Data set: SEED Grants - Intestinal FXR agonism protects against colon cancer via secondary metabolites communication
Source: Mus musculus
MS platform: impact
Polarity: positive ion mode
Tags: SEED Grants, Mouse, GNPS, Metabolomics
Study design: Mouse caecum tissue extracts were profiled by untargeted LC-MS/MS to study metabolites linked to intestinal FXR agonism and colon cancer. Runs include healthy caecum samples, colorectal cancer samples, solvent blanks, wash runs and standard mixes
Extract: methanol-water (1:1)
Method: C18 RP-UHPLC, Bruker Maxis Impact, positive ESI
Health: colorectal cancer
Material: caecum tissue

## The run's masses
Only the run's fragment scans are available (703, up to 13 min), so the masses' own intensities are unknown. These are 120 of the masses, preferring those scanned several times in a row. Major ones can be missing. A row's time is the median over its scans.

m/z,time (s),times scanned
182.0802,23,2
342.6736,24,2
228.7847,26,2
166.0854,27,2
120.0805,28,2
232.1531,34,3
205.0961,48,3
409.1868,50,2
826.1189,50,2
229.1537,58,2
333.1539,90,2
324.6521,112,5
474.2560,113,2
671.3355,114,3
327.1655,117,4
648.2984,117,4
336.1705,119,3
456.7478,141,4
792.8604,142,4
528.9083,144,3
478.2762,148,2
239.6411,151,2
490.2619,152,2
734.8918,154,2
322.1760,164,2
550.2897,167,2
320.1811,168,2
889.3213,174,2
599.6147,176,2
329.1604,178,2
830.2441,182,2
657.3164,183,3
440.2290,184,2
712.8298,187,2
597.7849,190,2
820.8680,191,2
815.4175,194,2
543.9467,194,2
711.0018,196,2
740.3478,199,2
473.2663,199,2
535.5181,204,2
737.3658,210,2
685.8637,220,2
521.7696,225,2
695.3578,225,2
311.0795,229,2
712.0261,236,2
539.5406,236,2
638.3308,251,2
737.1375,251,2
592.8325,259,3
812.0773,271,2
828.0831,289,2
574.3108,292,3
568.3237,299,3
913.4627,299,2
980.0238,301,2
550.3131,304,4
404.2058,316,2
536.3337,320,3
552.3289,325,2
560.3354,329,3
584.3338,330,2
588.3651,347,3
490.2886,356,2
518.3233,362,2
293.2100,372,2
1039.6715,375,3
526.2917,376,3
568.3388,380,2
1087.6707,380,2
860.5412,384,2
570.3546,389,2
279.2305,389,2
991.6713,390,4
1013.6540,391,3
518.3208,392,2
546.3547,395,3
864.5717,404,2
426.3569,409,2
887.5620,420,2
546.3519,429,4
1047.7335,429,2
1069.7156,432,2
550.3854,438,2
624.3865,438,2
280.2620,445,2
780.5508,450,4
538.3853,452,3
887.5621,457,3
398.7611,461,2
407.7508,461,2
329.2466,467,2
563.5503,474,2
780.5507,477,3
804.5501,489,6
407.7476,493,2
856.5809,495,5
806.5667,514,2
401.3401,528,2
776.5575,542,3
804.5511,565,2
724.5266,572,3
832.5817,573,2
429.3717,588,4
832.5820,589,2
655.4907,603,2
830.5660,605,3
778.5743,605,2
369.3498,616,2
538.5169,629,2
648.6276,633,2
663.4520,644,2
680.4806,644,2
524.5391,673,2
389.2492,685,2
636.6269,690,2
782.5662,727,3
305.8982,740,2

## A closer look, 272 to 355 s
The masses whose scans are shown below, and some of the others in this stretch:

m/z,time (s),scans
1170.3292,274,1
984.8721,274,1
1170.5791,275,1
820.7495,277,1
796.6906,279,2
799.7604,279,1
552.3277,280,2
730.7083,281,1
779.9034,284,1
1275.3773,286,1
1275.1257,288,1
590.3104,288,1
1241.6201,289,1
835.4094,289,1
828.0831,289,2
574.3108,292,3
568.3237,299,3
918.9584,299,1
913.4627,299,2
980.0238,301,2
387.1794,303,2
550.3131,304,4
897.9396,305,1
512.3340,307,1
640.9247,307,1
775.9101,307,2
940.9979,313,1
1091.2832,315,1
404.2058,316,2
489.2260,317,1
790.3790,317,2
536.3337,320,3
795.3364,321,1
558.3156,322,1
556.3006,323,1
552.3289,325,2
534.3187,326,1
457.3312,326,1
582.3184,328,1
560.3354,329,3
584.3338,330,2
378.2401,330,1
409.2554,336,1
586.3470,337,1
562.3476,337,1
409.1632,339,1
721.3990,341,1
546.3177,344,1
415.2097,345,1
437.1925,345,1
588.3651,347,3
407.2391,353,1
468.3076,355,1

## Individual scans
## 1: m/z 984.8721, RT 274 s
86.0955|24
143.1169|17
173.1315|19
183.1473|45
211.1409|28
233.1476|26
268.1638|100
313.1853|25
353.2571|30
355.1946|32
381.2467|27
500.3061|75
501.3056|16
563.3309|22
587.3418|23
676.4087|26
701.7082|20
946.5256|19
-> By mass alone: 173.1315 C13H17+, 86.0955 C5H12N+. No confident formula. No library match.

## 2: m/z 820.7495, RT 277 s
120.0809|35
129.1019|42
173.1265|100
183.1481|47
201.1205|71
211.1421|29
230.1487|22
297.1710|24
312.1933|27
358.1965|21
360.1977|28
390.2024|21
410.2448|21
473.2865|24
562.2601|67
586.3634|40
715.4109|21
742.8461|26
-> By mass alone: 120.0809 C8H10N+. No confident formula. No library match.

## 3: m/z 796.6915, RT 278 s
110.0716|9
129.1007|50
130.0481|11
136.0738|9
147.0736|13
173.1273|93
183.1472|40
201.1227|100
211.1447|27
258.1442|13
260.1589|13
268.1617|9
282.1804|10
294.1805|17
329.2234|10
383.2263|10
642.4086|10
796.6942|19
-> No confident formula. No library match.

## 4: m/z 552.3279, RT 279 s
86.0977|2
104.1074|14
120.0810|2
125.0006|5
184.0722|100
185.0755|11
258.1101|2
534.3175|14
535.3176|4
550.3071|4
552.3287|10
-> Tentatively the lipid LPC 18:2;O2 (C26H50NO9P, [M+H]+).
Peaks: m/z 104.1074 C5H14NO+ | m/z 184.0722 C5H15NO4P+ | m/z 534.3175 C26H49NO8P+ | m/z 552.3287 C26H51NO9P+ (precursor)

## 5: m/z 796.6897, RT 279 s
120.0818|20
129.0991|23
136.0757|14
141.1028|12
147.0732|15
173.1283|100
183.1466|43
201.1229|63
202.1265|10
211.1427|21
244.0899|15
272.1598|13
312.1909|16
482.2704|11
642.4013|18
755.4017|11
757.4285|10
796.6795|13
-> By mass alone: 141.1028 C7H13N2O+. No confident formula. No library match.

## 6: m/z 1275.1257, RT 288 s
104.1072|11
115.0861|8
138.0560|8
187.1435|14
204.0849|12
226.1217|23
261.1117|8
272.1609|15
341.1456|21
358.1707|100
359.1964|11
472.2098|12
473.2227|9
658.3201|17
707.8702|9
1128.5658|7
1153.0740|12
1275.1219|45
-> By mass alone: 115.0861 C5H11N2O+, 104.1072 C5H14NO+. No confident formula. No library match.

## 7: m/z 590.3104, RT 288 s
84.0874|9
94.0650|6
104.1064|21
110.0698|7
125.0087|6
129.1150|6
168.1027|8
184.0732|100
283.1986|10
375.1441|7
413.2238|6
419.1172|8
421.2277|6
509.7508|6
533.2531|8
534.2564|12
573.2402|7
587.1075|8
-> By mass alone: 104.1064 C5H14NO+, 94.0650 C6H8N+. No confident formula. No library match.

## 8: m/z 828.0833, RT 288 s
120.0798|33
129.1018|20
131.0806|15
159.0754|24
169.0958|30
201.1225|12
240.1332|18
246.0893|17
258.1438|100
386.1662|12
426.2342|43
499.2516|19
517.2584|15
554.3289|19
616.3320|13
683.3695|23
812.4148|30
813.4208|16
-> By mass alone: 159.0754 C6H11N2O3+, 131.0806 C5H11N2O2+, 120.0798 C8H10N+. No confident formula. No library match.

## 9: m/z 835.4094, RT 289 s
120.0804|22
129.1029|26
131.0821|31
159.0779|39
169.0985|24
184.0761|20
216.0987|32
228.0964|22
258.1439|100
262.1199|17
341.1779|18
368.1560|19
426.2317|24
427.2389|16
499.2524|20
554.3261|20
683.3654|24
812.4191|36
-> By mass alone: 129.1029 C6H13N2O+, 120.0804 C8H10N+. No confident formula. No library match.

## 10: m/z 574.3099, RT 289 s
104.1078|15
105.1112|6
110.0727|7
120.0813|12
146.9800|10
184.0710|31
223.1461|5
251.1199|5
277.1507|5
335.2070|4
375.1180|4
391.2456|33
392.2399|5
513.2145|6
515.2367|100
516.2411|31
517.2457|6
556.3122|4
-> Tentatively the lipid PC 18:1;O (C26H50NO9P, [M+Na]+).
Peaks: m/z 104.1078 C5H14NO+ | m/z 120.0813 C8H10N+ | m/z 146.9800 C3HNO6+• | m/z 375.1180 C14H25NaO8P+ | m/z 392.2399 C20H35NNaO5+ | m/z 515.2367 C23H41NaO9P+

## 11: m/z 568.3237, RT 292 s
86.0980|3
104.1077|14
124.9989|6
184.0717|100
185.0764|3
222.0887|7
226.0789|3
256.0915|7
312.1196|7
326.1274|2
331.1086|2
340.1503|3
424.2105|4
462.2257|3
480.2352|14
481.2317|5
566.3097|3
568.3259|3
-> Ion C26H51NO10P+, likely [M+H]+ of C26H50NO10P; structure open.
Structure candidates for C26H50NO10P [M+H]+, most likely first: CCCCCC(C=CC=CCCCCCCCC(=O)OC(COO)COP(=O)([O-])OCC[N+](C)(C)C)OO (in silico): 4% | CCCCCC=CC=CC(CCCCCCCC(=O)OC(COO)COP(=O)([O-])OCC[N+](C)(C)C)OO (in silico): 4% | CCCCCC(C=CC=CCCCCCCCC(=O)OCC(COP(=O)([O-])OCC[N+](C)(C)C)OO)OO (in silico): 3% | none of these: 89%
Peaks: m/z 104.1077 C5H14NO+ | m/z 124.9989 C2H6O4P+ | m/z 184.0717 C5H15NO4P+ | m/z 222.0887 C8H17NO4P+ | m/z 312.1196 C11H23NO7P+ | m/z 480.2352 C21H39NO9P+ | m/z 568.3259 C26H51NO10P+ (precursor)

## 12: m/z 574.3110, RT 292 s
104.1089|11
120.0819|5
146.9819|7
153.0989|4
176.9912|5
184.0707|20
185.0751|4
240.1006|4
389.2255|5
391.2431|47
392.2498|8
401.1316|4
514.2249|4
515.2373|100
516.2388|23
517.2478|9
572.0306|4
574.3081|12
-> Tentatively the lipid PC 18:1;O (C26H50NO9P, [M+Na]+).
Peaks: m/z 146.9819 C2H5NaO4P+ | m/z 176.9912 C3H7NaO5P+ | m/z 389.2255 C23H34O3P+ | m/z 391.2431 C21H36NaO5+ | m/z 515.2373 C23H41NaO9P+ | m/z 574.3081 C26H50NNaO9P+ (precursor)

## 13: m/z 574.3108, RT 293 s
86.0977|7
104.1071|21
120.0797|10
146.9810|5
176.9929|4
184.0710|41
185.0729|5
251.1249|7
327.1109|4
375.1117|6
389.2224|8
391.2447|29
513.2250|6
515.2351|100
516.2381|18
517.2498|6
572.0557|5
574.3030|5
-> Tentatively the lipid PC 18:1;O (C26H50NO9P, [M+Na]+).
Peaks: m/z 104.1071 C5H14NO+ | m/z 120.0797 C8H10N+ | m/z 146.9810 C2H5NaO4P+ | m/z 251.1249 C12H20NaO4+ | m/z 389.2224 C23H34O3P+ | m/z 515.2351 C23H41NaO9P+ | m/z 517.2498 C23H43NaO9P+

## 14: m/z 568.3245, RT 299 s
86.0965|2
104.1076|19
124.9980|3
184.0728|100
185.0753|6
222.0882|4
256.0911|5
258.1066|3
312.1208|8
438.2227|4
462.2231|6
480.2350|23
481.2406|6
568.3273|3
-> Ion C26H51NO10P+, likely [M+H]+ of C26H50NO10P; structure open.
Structure candidates for C26H50NO10P [M+H]+, most likely first: CCCCCC(C=CC=CCCCCCCCC(=O)OC(COO)COP(=O)([O-])OCC[N+](C)(C)C)OO (in silico): 4% | CCCCCC=CC=CC(CCCCCCCC(=O)OC(COO)COP(=O)([O-])OCC[N+](C)(C)C)OO (in silico): 4% | CCCCCC(C=CC=CCCCCCCCC(=O)OCC(COP(=O)([O-])OCC[N+](C)(C)C)OO)OO (in silico): 3% | none of these: 89%
Peaks: m/z 104.1076 C5H14NO+ | m/z 184.0728 C5H15NO4P+ | m/z 222.0882 C8H17NO4P+ | m/z 438.2227 C19H37NO8P+ | m/z 480.2350 C21H39NO9P+ | m/z 568.3273 C26H51NO10P+ (precursor)

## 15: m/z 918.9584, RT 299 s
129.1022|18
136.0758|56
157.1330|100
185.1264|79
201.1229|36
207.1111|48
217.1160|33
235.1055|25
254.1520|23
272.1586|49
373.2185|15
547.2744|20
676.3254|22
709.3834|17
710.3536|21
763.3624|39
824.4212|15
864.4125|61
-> By mass alone: 136.0758 C8H10NO+. No confident formula. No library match.

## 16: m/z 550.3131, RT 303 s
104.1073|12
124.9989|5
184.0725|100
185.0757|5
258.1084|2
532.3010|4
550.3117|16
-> Ion C26H49NO9P+, likely [M+H]+ of C26H48NO9P; structure open.
Peaks: m/z 104.1073 C5H14NO+ | m/z 124.9989 C2H6O4P+ | m/z 184.0725 C5H15NO4P+ | m/z 550.3117 C26H49NO9P+ (precursor)

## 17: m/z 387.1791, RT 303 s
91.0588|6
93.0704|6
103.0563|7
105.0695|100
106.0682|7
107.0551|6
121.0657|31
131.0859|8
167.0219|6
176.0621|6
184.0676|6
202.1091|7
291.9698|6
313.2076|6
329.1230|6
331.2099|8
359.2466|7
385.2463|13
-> Ion C22H27O6+, likely [M+H]+ of C22H26O6; structure open.
Structure candidates for C22H26O6 [M+H]+, most likely first: Cc1ccc(C2OC3COC(c4ccc(C)cc4)OC3C(C(O)CO)O2)cc1: 44% | Cc1ccc(C2OC3COC(c4ccccc4C)OC3C(C(O)CO)O2)cc1: 6% | Cc1cccc(C2OC3COC(c4cccc(C)c4)OC3C(C(O)CO)O2)c1: 5% | none of these: 45%
Peaks: m/z 93.0704 C7H9+ | m/z 105.0695 C8H9+ | m/z 131.0859 C10H11+

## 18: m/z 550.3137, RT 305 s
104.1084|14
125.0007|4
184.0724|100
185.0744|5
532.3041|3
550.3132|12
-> Ion C26H49NO9P+, likely [M+H]+ of C26H48NO9P; structure open. Likely class: Glycerophospholipids.
Peaks: m/z 184.0724 C5H15NO4P+ | m/z 550.3132 C26H49NO9P+ (precursor)

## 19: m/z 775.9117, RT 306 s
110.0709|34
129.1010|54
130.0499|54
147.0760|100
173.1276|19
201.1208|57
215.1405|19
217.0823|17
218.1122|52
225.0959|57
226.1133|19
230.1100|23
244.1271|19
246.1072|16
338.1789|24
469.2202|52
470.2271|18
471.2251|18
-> By mass alone: 147.0760 C5H11N2O3+, 130.0499 C5H8NO3+. No confident formula. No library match.

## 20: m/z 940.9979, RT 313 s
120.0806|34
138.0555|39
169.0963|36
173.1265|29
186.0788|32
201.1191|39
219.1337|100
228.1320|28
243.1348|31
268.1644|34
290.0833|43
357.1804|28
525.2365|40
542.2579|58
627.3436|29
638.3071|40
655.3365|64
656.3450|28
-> By mass alone: 138.0555 C7H8NO2+, 120.0806 C8H10N+. No confident formula. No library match.

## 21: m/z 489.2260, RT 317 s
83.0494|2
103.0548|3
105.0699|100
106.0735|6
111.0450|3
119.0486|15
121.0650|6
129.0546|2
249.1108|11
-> By mass alone: 121.0650 C8H9O+, 105.0699 C8H9+. No confident formula. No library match.

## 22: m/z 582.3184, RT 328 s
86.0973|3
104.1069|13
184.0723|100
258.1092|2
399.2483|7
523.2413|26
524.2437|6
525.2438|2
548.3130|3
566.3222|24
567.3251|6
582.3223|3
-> Best ion formula, uncertain: C28H50NNaO8P+.
Peaks: m/z 104.1069 C5H14NO+ | m/z 523.2413 C25H41NaO8P+

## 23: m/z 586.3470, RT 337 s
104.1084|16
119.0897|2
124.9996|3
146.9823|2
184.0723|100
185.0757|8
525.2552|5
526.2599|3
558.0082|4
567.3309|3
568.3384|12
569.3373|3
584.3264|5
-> Likely the lipid PC 22:4 (C30H52NO8P, [M+H]+). This scan alone may not settle the call.
Peaks: m/z 184.0723 C5H15NO4P+ | m/z 568.3384 C30H51NO7P+

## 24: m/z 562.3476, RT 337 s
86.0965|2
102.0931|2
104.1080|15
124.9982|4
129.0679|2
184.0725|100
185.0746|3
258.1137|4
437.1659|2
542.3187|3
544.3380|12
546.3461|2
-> Ion C28H53NO8P+, likely [M+H]+ of C28H52NO8P; structure open. Likely class: Glycerophospholipids. This scan alone may not settle the call.
Peaks: m/z 184.0725 C5H15NO4P+ | m/z 544.3380 C28H51NO7P+

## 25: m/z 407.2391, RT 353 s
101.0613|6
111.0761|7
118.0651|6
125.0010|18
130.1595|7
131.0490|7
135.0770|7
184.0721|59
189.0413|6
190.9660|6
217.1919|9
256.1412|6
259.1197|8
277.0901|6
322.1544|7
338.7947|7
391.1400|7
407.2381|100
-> By mass alone: 130.1595 C8H20N+, 118.0651 C8H8N+. No confident formula. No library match.

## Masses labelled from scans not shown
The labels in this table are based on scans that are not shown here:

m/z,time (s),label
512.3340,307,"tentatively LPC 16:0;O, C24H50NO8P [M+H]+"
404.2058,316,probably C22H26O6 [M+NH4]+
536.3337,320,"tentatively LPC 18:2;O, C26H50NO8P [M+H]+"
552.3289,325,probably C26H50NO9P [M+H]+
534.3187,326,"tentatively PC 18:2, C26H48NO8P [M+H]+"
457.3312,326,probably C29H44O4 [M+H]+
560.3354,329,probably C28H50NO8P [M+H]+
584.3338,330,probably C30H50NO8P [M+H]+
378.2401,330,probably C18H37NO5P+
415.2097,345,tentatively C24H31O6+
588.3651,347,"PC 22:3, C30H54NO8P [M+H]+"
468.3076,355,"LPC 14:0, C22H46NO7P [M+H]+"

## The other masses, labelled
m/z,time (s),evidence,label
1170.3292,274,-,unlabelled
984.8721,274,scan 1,unlabelled
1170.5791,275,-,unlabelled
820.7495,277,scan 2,unlabelled
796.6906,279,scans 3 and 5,unlabelled
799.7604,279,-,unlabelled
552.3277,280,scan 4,"tentatively LPC 18:2;O2, C26H50NO9P [M+H]+"
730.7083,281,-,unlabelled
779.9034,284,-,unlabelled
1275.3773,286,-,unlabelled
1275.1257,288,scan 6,unlabelled
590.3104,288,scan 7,unlabelled
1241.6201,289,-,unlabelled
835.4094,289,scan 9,unlabelled
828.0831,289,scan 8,unlabelled
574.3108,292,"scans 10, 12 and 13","tentatively PC 18:1;O, C26H50NO9P [M+Na]+"
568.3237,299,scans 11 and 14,probably C26H50NO10P [M+H]+
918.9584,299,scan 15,unlabelled
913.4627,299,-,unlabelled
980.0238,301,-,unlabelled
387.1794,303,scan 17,probably C22H26O6 [M+H]+
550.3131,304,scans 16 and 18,probably C26H48NO9P [M+H]+
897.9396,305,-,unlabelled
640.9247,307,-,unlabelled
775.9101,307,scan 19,unlabelled
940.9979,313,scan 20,unlabelled
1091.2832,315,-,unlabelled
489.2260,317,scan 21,unlabelled
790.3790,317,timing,probably [2M+NH4]+ of the molecule that gives 404.2058 (C22H26O6)
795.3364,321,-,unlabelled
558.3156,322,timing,probably [M+Na]+ of the molecule that gives 536.3337 (tentatively LPC 18:2;O)
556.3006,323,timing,probably [M+Na]+ of the molecule that gives 534.3187 (tentatively PC 18:2)
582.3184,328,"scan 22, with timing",probably [M+Na]+ of the molecule that gives 560.3354 (C28H50NO8P)
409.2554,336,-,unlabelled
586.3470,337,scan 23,"likely PC 22:4, C30H52NO8P [M+H]+"
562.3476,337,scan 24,probably C28H52NO8P [M+H]+
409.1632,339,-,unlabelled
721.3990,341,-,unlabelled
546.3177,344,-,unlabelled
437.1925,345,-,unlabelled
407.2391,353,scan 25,unlabelled

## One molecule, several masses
- At 316 s, 2 masses probably come from one molecule, C22H26O6: 404.2058 [M+NH4]+ and 790.3790 [2M+NH4]+.
- At 320 s, 2 masses probably come from one molecule, tentatively LPC 18:2;O (C26H50NO8P): 536.3337 [M+H]+ and 558.3156 [M+Na]+.
- At 326 s, 2 masses probably come from one molecule, tentatively PC 18:2 (C26H48NO8P): 534.3187 [M+H]+ and 556.3006 [M+Na]+.
- At 329 s, 2 masses probably come from one molecule, C28H50NO8P: 560.3354 [M+H]+ and 582.3184 [M+Na]+.